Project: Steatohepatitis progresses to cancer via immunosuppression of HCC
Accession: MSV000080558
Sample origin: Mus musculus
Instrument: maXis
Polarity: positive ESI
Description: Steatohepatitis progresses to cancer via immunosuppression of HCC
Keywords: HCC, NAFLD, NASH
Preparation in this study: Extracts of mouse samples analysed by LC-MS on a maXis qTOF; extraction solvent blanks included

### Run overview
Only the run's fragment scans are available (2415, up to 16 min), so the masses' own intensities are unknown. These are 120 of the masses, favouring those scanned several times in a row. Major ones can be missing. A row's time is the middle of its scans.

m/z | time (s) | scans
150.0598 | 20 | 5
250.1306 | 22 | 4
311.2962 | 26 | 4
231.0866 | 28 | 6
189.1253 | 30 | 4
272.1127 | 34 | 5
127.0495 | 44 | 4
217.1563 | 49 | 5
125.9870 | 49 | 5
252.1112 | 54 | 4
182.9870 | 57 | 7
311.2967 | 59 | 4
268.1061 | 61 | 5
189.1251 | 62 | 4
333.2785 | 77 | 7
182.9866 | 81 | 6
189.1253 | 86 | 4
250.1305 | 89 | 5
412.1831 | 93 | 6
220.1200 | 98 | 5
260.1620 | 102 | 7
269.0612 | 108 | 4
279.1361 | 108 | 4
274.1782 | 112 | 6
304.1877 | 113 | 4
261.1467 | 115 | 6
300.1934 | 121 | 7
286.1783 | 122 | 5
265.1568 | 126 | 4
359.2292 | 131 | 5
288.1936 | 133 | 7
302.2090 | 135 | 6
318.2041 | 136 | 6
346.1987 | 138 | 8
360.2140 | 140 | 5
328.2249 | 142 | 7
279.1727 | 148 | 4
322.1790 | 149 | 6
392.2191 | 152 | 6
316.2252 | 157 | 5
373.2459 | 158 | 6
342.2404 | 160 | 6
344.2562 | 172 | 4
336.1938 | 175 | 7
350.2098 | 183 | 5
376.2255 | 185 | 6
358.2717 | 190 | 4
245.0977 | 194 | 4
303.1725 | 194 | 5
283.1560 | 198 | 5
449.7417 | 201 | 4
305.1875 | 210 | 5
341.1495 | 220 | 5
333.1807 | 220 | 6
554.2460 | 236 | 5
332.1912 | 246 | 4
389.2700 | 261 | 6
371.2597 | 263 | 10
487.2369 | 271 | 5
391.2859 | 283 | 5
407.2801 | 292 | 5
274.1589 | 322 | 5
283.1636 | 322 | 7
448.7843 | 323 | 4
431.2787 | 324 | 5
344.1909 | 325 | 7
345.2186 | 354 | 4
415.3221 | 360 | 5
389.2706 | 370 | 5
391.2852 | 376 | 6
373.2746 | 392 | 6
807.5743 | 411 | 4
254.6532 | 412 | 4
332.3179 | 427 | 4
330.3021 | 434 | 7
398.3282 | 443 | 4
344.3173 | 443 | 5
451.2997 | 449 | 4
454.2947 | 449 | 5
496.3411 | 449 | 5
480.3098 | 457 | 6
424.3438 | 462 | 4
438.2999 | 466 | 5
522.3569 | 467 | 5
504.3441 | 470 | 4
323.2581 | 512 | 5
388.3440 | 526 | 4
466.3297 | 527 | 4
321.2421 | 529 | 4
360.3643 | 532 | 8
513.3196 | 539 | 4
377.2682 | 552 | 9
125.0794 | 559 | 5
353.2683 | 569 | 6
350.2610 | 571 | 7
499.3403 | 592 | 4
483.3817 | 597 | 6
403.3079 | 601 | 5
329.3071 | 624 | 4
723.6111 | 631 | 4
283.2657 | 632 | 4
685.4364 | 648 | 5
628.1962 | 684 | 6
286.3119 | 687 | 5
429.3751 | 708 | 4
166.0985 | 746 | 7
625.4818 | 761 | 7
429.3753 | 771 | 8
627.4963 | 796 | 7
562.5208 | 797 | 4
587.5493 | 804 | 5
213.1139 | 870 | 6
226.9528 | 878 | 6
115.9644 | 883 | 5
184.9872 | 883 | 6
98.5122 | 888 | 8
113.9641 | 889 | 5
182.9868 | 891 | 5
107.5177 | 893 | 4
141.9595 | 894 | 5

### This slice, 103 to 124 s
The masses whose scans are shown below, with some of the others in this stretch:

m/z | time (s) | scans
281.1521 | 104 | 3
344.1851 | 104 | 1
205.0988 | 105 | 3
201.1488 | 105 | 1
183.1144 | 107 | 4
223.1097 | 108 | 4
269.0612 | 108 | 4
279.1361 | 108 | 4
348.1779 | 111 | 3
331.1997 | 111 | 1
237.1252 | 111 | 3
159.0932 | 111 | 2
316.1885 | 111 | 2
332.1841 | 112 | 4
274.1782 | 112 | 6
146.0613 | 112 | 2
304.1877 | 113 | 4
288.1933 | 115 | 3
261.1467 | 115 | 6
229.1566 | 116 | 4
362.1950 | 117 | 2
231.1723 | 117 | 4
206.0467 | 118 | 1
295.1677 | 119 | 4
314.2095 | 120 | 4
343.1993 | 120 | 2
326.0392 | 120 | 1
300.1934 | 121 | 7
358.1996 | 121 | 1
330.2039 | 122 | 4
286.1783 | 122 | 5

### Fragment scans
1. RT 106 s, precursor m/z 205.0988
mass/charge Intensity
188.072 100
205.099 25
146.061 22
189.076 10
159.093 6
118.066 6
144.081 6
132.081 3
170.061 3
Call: [M+H]+, C11H12N2O2, c12ccccc1[nH]cc2CC(N)C(=O)O, Tryptophan [level 2] Ambiguous: O=C(O)CNCc1c[nH]c2ccccc12 fits too. (Organoheterocyclic compounds > Indoles and derivatives).
Assigned peaks:
  118.066: C8H8N+ loss of C3H5NO2
  132.081: C9H10N+ loss of C2H3NO2
  144.081: C10H10N+ loss of CH3NO2
  146.061: C9H8NO+ loss of C2H5NO
  170.061: C11H8NO+ loss of H2O + NH3
  188.072: C11H10NO2+ loss of NH3
  205.099: precursor

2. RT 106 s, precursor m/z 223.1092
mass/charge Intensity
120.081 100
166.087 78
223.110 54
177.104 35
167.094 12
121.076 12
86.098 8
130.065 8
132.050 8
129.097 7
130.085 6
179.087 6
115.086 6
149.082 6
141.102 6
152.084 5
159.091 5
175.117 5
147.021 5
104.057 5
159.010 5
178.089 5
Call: [M+H]+ of C11H14N2O3; a weak lead is Glycyl-phenylalanine, NCC(=O)NC(Cc1ccccc1)C(=O)O or something close to it. (p = 0.58). Class: Carboxylic acids and derivatives.
Assigned peaks:
  86.098: C5H12N+
  115.086: C5H11N2O+
  120.081: C8H10N+
  121.076: C7H9N2+
  130.065: C9H8N+ loss of C2H7NO3
  130.085: C6H12NO2+ loss of C5H3NO
  141.102: C7H13N2O+ loss of C4H2O2
  159.091: C10H11N2+ loss of CH2O2 + H2O
  166.087: C9H12NO2+ loss of C2H3NO
  223.110: precursor

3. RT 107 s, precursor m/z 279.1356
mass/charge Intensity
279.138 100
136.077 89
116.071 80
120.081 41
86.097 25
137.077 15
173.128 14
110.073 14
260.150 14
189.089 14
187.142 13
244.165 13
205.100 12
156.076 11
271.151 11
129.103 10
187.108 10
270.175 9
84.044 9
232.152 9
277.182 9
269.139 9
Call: Fragments with one fitting formula: 120.081 C8H10N+, 116.071 C5H10NO2+, 86.097 C5H12N+. Commonly read as 120.081 (phenylalanine immonium), 86.097 (leucine or isoleucine immonium), though other structures fit. Formula candidates: C14H19N2O4+, score 0.09. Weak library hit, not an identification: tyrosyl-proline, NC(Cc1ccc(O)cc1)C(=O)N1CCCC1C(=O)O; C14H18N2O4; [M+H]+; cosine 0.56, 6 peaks.

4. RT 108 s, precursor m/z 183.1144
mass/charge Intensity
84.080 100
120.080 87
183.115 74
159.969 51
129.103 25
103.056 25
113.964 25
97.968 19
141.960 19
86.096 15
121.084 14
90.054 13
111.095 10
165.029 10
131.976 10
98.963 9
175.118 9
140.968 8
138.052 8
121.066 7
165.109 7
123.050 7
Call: Unassigned.

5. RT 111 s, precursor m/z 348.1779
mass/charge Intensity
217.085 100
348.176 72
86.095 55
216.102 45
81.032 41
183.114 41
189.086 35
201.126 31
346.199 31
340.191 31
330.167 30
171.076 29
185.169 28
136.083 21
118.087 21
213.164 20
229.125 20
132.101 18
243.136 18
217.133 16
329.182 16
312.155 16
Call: Best ion formula, uncertain: C14H26N3O7+. This scan alone may not settle the call. (p = 0.78).
Candidates for C14H25N3O7 [M+H]+, with the chance of each:
  0.06 Ser-Glu-Leu, CC(C)CC(NC(=O)C(CCC(=O)O)NC(=O)C(N)CO)C(=O)O
  0.04 Ile-Glu-Ser, CCC(C)C(N)C(=O)NC(CCC(=O)O)C(=O)NC(CO)C(=O)O
  0.04 Leu-Ser-Glu, CC(C)CC(N)C(=O)NC(CO)C(=O)NC(CCC(=O)O)C(=O)O
  0.04 Ser-Glu-Ile, CCC(C)C(NC(=O)C(CCC(=O)O)NC(=O)C(N)CO)C(=O)O
  0.03 Ile-Asp-Thr, CCC(C)C(N)C(=O)NC(CC(=O)O)C(=O)NC(C(=O)O)C(C)O
  0.79 other
Assigned peaks:
  86.095: C5H12N+
  118.087: C5H12NO2+
  132.101: C6H14NO2+
  171.076: C7H11N2O3+
  183.114: C9H15N2O2+
  189.086: C7H13N2O4+
  216.102: C13H14NO2+
  217.085: C13H13O3+
  217.133: C13H17N2O+
  243.136: C11H19N2O4+
  312.155: C14H22N3O5+ loss of 2 H2O
  330.167: C14H24N3O6+ loss of H2O
  348.176: precursor

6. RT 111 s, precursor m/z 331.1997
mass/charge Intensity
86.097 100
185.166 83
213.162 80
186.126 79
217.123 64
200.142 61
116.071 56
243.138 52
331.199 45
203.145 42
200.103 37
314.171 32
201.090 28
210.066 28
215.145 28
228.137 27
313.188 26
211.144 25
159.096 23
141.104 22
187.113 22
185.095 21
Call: Likely formula C14H26N4O5 ([M+H]+, ion C14H27N4O5+). This scan alone may not settle the call. (p = 0.87).
Assigned peaks:
  86.097: C5H12N+
  116.071: C5H10NO2+
  185.166: C10H21N2O+
  186.126: C13H16N+
  200.103: C8H14N3O3+
  211.144: C11H19N2O2+
  313.188: C14H25N4O4+ loss of H2O
  314.171: C14H24N3O5+ loss of NH3
  331.199: precursor

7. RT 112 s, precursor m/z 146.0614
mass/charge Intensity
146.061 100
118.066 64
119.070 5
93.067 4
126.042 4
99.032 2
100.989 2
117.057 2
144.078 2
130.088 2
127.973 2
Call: Ion formula C9H8NO+; adduct and structure open. This scan alone may not settle the call. (p = 0.93).
Assigned peaks:
  118.066: C8H8N+ loss of CO
  146.061: precursor

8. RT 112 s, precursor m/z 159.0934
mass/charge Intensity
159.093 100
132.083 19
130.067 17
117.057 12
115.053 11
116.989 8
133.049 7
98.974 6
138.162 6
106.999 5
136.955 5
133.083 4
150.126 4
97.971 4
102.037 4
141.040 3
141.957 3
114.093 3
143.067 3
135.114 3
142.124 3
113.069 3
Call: Neutral losses: HCN to 132.083.

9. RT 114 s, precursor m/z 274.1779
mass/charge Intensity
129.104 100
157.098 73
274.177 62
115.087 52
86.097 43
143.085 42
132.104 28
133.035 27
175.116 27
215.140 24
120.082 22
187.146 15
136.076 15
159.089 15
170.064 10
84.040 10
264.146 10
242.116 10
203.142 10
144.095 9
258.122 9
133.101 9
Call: Best ion formula, uncertain: C12H24N3O4+. This scan alone may not settle the call. (p = 0.82).
Candidates for C12H23N3O4 [M+H]+, with the chance of each:
  0.22 Ala-Ala-Leu, CC(C)CC(NC(=O)C(C)NC(=O)C(C)N)C(=O)O
  0.05 Ala-Ala-Ile, CCC(C)C(NC(=O)C(C)NC(=O)C(C)N)C(=O)O
  0.73 other
Assigned peaks:
  86.097: C5H12N+
  115.087: C5H11N2O+
  129.104: C6H13N2O+
  133.101: C10H13+
  136.076: C8H10NO+
  143.085: C11H11+
  157.098: C7H13N2O2+
  187.146: C9H19N2O2+ loss of C3H5NO2
  215.140: C10H19N2O3+ loss of C2H5NO
  274.177: precursor

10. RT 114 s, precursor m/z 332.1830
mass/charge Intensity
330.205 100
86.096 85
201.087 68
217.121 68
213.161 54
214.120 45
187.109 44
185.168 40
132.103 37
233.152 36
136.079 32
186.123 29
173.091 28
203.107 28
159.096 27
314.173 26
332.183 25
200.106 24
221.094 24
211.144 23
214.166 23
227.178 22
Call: Likely formula C14H25N3O6 ([M+H]+, ion C14H26N3O6+). (p = 0.96).
Assigned peaks:
  86.096: C5H12N+
  132.103: C6H14NO2+
  173.091: C7H13N2O3+
  186.123: C8H16N3O2+
  187.109: C8H15N2O3+
  200.106: C13H14NO+
  201.087: C8H13N2O4+
  203.107: C13H15O2+
  211.144: C11H19N2O2+
  213.161: C11H21N2O2+
  221.094: C11H13N2O3+
  314.173: C14H24N3O5+ loss of H2O
  332.183: precursor

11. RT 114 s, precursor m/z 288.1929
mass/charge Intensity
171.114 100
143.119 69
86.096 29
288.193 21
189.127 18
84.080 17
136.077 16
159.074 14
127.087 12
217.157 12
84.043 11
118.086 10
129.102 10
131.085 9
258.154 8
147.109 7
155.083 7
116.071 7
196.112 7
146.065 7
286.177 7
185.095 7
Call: Likely formula C13H25N3O4 ([M+H]+, ion C13H26N3O4+). (p = 0.95).
Candidates for C13H25N3O4 [M+H]+, with the chance of each:
  0.06 Gly-Leu-Val, CC(C)CC(NC(=O)CN)C(=O)NC(C(=O)O)C(C)C
  0.04 Gly-Ile-Val, CCC(C)C(NC(=O)CN)C(=O)NC(C(=O)O)C(C)C
  0.90 other
Assigned peaks:
  84.043: C4H6NO+
  84.080: C5H10N+
  86.096: C5H12N+
  116.071: C5H10NO2+
  118.086: C5H12NO2+
  127.087: C6H11N2O+
  129.102: C6H13N2O+
  131.085: C10H11+
  136.077: C8H10NO+
  143.119: C7H15N2O+
  155.083: C7H11N2O2+
  171.114: C8H15N2O2+
  288.193: precursor

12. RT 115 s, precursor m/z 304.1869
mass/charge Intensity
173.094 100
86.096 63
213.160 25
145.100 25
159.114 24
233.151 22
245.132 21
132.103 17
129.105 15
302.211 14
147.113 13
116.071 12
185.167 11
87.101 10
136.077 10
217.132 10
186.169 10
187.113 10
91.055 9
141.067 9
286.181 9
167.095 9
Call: Formula candidates: C13H26N3O5+, score 0.77. Top candidate: [M+H]+ of C13H25N3O5. Assuming C13H26N3O5+: assigned product ions: 233.151 C10H21N2O4+, 213.160 C11H21N2O2+, 173.094 C7H13N2O3+, 159.114 C7H15N2O2+, 147.113 C6H15N2O2+, 145.100 C11H13+, 141.067 C6H9N2O2+, 136.077 C8H10NO+, 132.103 C6H14NO2+, 116.071 C5H10NO2+, 91.055 C7H7+, 86.096 C5H12N+.

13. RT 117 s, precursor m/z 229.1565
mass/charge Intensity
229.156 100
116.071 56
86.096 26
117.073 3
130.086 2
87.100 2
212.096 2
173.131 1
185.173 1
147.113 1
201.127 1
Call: [M+H]+ of C11H20N2O3; a weak lead is H-Ile-Pro-OH, CCC(C)C(N)C(=O)N1CCCC1C(=O)O or something close to it. (p = 0.51). Class: Carboxylic acids and derivatives.
Candidates for C11H20N2O3 [M+H]+, with the chance of each:
  0.18 H-Ile-Pro-OH, CCC(C)C(N)C(=O)N1CCCC1C(=O)O
  0.14 Leucylproline, CC(C)CC(N)C(=O)N1CCCC1C(=O)O
  0.68 other
Assigned peaks:
  86.096: C5H12N+
  116.071: C5H10NO2+
  229.156: precursor

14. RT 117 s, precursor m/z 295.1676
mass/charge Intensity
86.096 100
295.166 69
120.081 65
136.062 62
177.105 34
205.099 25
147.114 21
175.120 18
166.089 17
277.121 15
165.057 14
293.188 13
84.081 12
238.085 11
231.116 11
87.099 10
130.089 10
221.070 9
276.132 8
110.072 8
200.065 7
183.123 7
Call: Likely H-Leu-Tyr-OH, CC(C)CC(N)C(=O)NC(Cc1ccc(O)cc1)C(=O)O or a close isomer (C15H22N2O4, [M+H]+). (p = 0.77). Class: Carboxylic acids and derivatives.
Candidates for C15H22N2O4 [M+H]+, with the chance of each:
  0.19 H-Leu-Tyr-OH, CC(C)CC(N)C(=O)NC(Cc1ccc(O)cc1)C(=O)O
  0.10 Ile-Tyr, CCC(C)C(N)C(=O)NC(Cc1ccc(O)cc1)C(=O)O
  0.71 other
Assigned peaks:
  84.081: C5H10N+
  86.096: C5H12N+
  120.081: C8H10N+
  136.062: C4H10NO4+
  147.114: C6H15N2O2+
  205.099: C11H13N2O2+ loss of C4H10O2
  295.166: precursor

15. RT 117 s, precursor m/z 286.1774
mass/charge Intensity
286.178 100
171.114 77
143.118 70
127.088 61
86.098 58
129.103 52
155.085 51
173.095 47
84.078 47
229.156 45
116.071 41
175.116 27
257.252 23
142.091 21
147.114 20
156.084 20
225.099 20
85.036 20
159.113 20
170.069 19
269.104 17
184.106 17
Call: Likely formula C13H23N3O4 ([M+H]+, ion C13H24N3O4+). This scan alone may not settle the call. (p = 0.77).
Candidates for C13H23N3O4 [M+H]+, with the chance of each:
  0.11 Gly-Leu-Pro, CC(C)CC(NC(=O)CN)C(=O)N1CCCC1C(=O)O
  0.10 CC(C)CC(N)C(=O)NCC(=O)N1CCCC1C(=O)O
  0.07 Gly-Ile-Pro, CCC(C)C(NC(=O)CN)C(=O)N1CCCC1C(=O)O
  0.05 Ala-Val-Pro, CC(N)C(=O)NC(C(=O)N1CCCC1C(=O)O)C(C)C
  0.04 Val-Ala-Pro, CC(NC(=O)C(N)C(C)C)C(=O)N1CCCC1C(=O)O
  0.63 other
Assigned peaks:
  86.098: C5H12N+
  116.071: C5H10NO2+
  127.088: C6H11N2O+
  129.103: C6H13N2O+
  143.118: C7H15N2O+
  147.114: C6H15N2O2+
  155.085: C12H11+
  159.113: C7H15N2O2+
  171.114: C8H15N2O2+
  173.095: C12H13O+
  229.156: C11H21N2O3+ loss of C2H3NO
  286.178: precursor

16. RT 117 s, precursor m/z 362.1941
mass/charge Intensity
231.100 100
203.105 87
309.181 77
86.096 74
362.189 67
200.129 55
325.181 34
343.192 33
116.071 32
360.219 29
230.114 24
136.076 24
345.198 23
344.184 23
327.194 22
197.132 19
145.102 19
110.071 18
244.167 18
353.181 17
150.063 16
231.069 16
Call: Likely formula C15H27N3O7 ([M+H]+, ion C15H28N3O7+). This scan alone may not settle the call. (p = 0.85).
Assigned peaks:
  86.096: C5H12N+
  110.071: C5H8N3+
  116.071: C5H10NO2+
  136.076: C8H10NO+
  145.102: C11H13+
  200.129: C10H18NO3+
  203.105: C13H15O2+
  230.114: C9H16N3O4+
  231.100: C14H15O3+
  344.184: C15H26N3O6+ loss of H2O
  362.189: precursor

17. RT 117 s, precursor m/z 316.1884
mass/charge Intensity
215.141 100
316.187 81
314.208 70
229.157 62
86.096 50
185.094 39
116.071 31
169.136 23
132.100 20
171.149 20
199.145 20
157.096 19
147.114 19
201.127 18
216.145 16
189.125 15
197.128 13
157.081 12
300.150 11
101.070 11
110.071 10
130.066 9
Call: Best ion formula, uncertain: C14H26N3O5+. This scan alone may not settle the call. (p = 0.68).
Assigned peaks:
  86.096: C5H12N+
  101.070: C4H9N2O+
  110.071: C5H8N3+
  116.071: C5H10NO2+
  130.066: C9H8N+
  132.100: C6H14NO2+
  147.114: C6H15N2O2+
  157.096: C7H13N2O2+
  171.149: C9H19N2O+
  185.094: C8H13N2O3+
  197.128: C10H17N2O2+
  199.145: C10H19N2O2+
  316.187: precursor

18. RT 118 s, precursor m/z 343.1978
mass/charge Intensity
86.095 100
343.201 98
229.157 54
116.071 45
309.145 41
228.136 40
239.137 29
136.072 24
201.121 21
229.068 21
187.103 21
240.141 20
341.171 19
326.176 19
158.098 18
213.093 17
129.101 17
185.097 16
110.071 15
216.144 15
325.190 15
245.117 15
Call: Best ion formula, uncertain: C15H27N4O5+. This scan alone may not settle the call. (p = 0.76).
Assigned peaks:
  86.095: C5H12N+
  110.071: C5H8N3+
  116.071: C5H10NO2+
  129.101: C6H13N2O+
  136.072: C3H10N3O3+
  185.097: C13H13O+
  325.190: C15H25N4O4+ loss of H2O
  343.201: precursor

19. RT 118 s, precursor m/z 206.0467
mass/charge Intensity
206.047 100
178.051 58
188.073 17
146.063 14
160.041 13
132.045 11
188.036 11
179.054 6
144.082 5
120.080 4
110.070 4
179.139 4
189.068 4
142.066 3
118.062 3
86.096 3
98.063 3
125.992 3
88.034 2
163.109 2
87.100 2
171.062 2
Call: Neutral losses: H2O to 188.036, CO to 178.051, CH2O2 to 160.041, C2H2O3 to 132.045. Formula candidates: C10H8NO4+, score 0.55; C7H12NO4S+, score 0.15. Top candidate: [M+H]+ of C10H7NO4. Assuming C10H8NO4+: assigned ions: 178.051 C9H8NO3+, 160.041 C9H6NO2+, 132.045 C8H6NO+. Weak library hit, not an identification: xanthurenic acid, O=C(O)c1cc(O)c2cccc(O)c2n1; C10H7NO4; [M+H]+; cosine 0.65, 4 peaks.

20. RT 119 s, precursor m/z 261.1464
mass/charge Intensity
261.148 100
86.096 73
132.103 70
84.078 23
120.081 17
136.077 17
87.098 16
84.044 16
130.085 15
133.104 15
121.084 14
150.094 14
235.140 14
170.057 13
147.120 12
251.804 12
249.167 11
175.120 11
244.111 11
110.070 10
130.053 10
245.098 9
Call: Neutral losses: C5H7NO3 to 132.103. Fragments with one fitting formula: 132.103 C6H14NO2+, 121.084 C5H13O3+, 86.096 C5H12N+. Commonly read as 86.096 (leucine or isoleucine immonium), though other structures fit.

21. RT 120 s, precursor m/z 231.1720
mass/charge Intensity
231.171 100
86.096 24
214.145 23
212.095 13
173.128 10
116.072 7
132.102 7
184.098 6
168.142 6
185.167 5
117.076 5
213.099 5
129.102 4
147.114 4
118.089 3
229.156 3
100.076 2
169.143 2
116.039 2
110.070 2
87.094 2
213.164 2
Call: Likely formula C11H22N2O3 ([M+H]+, ion C11H23N2O3+). (p = 0.95). Class: Carboxylic acids and derivatives.
Candidates for C11H22N2O3 [M+H]+, with the chance of each:
  0.20 2-(5-aminopentanoylamino)-4-methylpentanoic acid, CC(C)CC(NC(=O)CCCCN)C(=O)O
  0.80 other
Assigned peaks:
  86.096: C5H12N+
  100.076: C5H10NO+
  116.072: C5H10NO2+
  129.102: C6H13N2O+
  132.102: C6H14NO2+ loss of C5H9NO
  147.114: C6H15N2O2+ loss of C5H8O
  173.128: C8H17N2O2+ loss of C3H6O
  214.145: C11H20NO3+ loss of NH3
  231.171: precursor

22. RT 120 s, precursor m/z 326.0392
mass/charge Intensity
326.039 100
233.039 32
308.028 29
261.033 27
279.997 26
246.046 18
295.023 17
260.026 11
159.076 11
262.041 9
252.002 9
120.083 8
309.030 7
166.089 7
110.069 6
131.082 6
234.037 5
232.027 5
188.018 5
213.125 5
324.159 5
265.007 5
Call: Likely Urothion, CSc1c(C(O)CO)sc2nc3nc(N)[nH]c(=O)c3nc12 (C11H11N5O3S2, [M+H]+). (p = 0.75).
Candidates for C11H11N5O3S2 [M+H]+, with the chance of each:
  0.75 Urothion, CSc1c(C(O)CO)sc2nc3nc(N)[nH]c(=O)c3nc12
  0.25 other
Assigned peaks:
  110.069: C5H8N3+
  232.027: C9H6N5OS+ loss of C2H6O2S
  252.002: C8H6N5OS2+ loss of C3H6O2
  260.026: C7H10N5O2S2+ loss of C4H2O
  279.997: C9H6N5O2S2+ loss of C2H6O
  308.028: C11H10N5O2S2+ loss of H2O
  326.039: precursor

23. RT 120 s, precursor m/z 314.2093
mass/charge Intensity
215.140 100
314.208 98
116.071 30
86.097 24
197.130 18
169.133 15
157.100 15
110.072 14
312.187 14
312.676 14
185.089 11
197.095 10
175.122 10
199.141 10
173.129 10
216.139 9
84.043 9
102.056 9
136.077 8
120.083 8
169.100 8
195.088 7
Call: Likely formula C15H27N3O4 ([M+H]+, ion C15H28N3O4+). (p = 0.90).
Assigned peaks:
  84.043: C4H6NO+
  86.097: C5H12N+
  102.056: C4H8NO2+
  110.072: C5H8N3+
  116.071: C5H10NO2+
  136.077: C8H10NO+
  157.100: C12H13+
  169.100: C13H13+
  169.133: C9H17N2O+
  173.129: C8H17N2O2+
  197.130: C10H17N2O2+
  215.140: C10H19N2O3+ loss of C5H9NO
  216.139: C14H18NO+
  314.208: precursor

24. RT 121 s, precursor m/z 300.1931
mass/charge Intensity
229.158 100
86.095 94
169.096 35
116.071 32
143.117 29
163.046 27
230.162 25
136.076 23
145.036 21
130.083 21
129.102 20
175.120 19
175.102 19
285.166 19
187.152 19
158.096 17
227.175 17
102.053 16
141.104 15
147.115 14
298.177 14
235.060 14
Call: Likely formula C14H25N3O4 ([M+H]+, ion C14H26N3O4+). This scan alone may not settle the call. (p = 0.77).
Candidates for C14H25N3O4 [M+H]+, with the chance of each:
  0.15 Ala-Pro-Ile, CCC(C)C(NC(=O)C1CCCN1C(=O)C(C)N)C(=O)O
  0.06 Ala-Pro-Leu, CC(C)CC(NC(=O)C1CCCN1C(=O)C(C)N)C(=O)O
  0.79 other
Assigned peaks:
  86.095: C5H12N+
  116.071: C5H10NO2+
  129.102: C6H13N2O+
  136.076: C8H10NO+
  143.117: C7H15N2O+
  158.096: C11H12N+
  169.096: C8H13N2O2+
  227.175: C12H23N2O2+ loss of C2H3NO2

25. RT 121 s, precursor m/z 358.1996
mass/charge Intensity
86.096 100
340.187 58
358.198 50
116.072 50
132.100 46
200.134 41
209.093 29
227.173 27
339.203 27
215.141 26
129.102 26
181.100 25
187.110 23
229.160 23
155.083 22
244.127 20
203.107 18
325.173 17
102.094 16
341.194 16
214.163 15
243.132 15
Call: Best ion formula, uncertain: C16H28N3O6+. This scan alone may not settle the call. (p = 0.77).
Assigned peaks:
  86.096: C5H12N+
  116.072: C5H10NO2+
  129.102: C6H13N2O+
  132.100: C6H14NO2+
  155.083: C7H11N2O2+
  181.100: C14H13+
  187.110: C13H15O+
  203.107: C13H15O2+
  209.093: C10H13N2O3+
  227.173: C12H23N2O2+
  243.132: C11H19N2O4+
  244.127: C10H18N3O4+
  340.187: C16H26N3O5+ loss of H2O
  358.198: precursor

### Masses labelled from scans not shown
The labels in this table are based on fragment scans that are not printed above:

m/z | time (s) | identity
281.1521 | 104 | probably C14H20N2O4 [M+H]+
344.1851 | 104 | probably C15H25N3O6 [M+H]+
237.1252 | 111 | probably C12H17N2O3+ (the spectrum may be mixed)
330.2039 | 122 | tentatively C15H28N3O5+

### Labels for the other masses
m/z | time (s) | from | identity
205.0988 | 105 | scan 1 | putatively Tryptophan or an isomer, C11H12N2O2 [M+H]+
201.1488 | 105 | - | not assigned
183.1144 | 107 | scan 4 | not assigned
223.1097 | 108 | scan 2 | tentatively Glycyl-phenylalanine or an isomer, C11H14N2O3 [M+H]+
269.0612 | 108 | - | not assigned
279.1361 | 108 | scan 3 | not assigned
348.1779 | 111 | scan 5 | tentatively C14H26N3O7+
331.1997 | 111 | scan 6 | probably C14H26N4O5 [M+H]+
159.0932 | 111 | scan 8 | not assigned
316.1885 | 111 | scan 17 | tentatively C14H26N3O5+
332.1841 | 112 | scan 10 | probably C14H25N3O6 [M+H]+
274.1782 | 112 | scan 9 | tentatively C12H24N3O4+
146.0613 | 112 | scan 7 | probably C9H8NO+
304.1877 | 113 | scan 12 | not assigned
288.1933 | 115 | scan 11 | probably C13H25N3O4 [M+H]+
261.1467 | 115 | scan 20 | not assigned
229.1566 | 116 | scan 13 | tentatively H-Ile-Pro-OH or an isomer, C11H20N2O3 [M+H]+
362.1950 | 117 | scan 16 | probably C15H27N3O7 [M+H]+
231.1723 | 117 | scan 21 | probably C11H22N2O3 [M+H]+
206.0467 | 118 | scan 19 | not assigned
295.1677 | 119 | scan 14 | likely H-Leu-Tyr-OH or an isomer, C15H22N2O4 [M+H]+
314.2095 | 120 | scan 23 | probably C15H27N3O4 [M+H]+
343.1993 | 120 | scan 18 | tentatively C15H27N4O5+
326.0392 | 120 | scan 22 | likely Urothion, C11H11N5O3S2 [M+H]+
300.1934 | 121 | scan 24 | probably C14H25N3O4 [M+H]+
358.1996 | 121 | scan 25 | tentatively C16H28N3O6+
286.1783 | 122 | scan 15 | probably C13H23N3O4 [M+H]+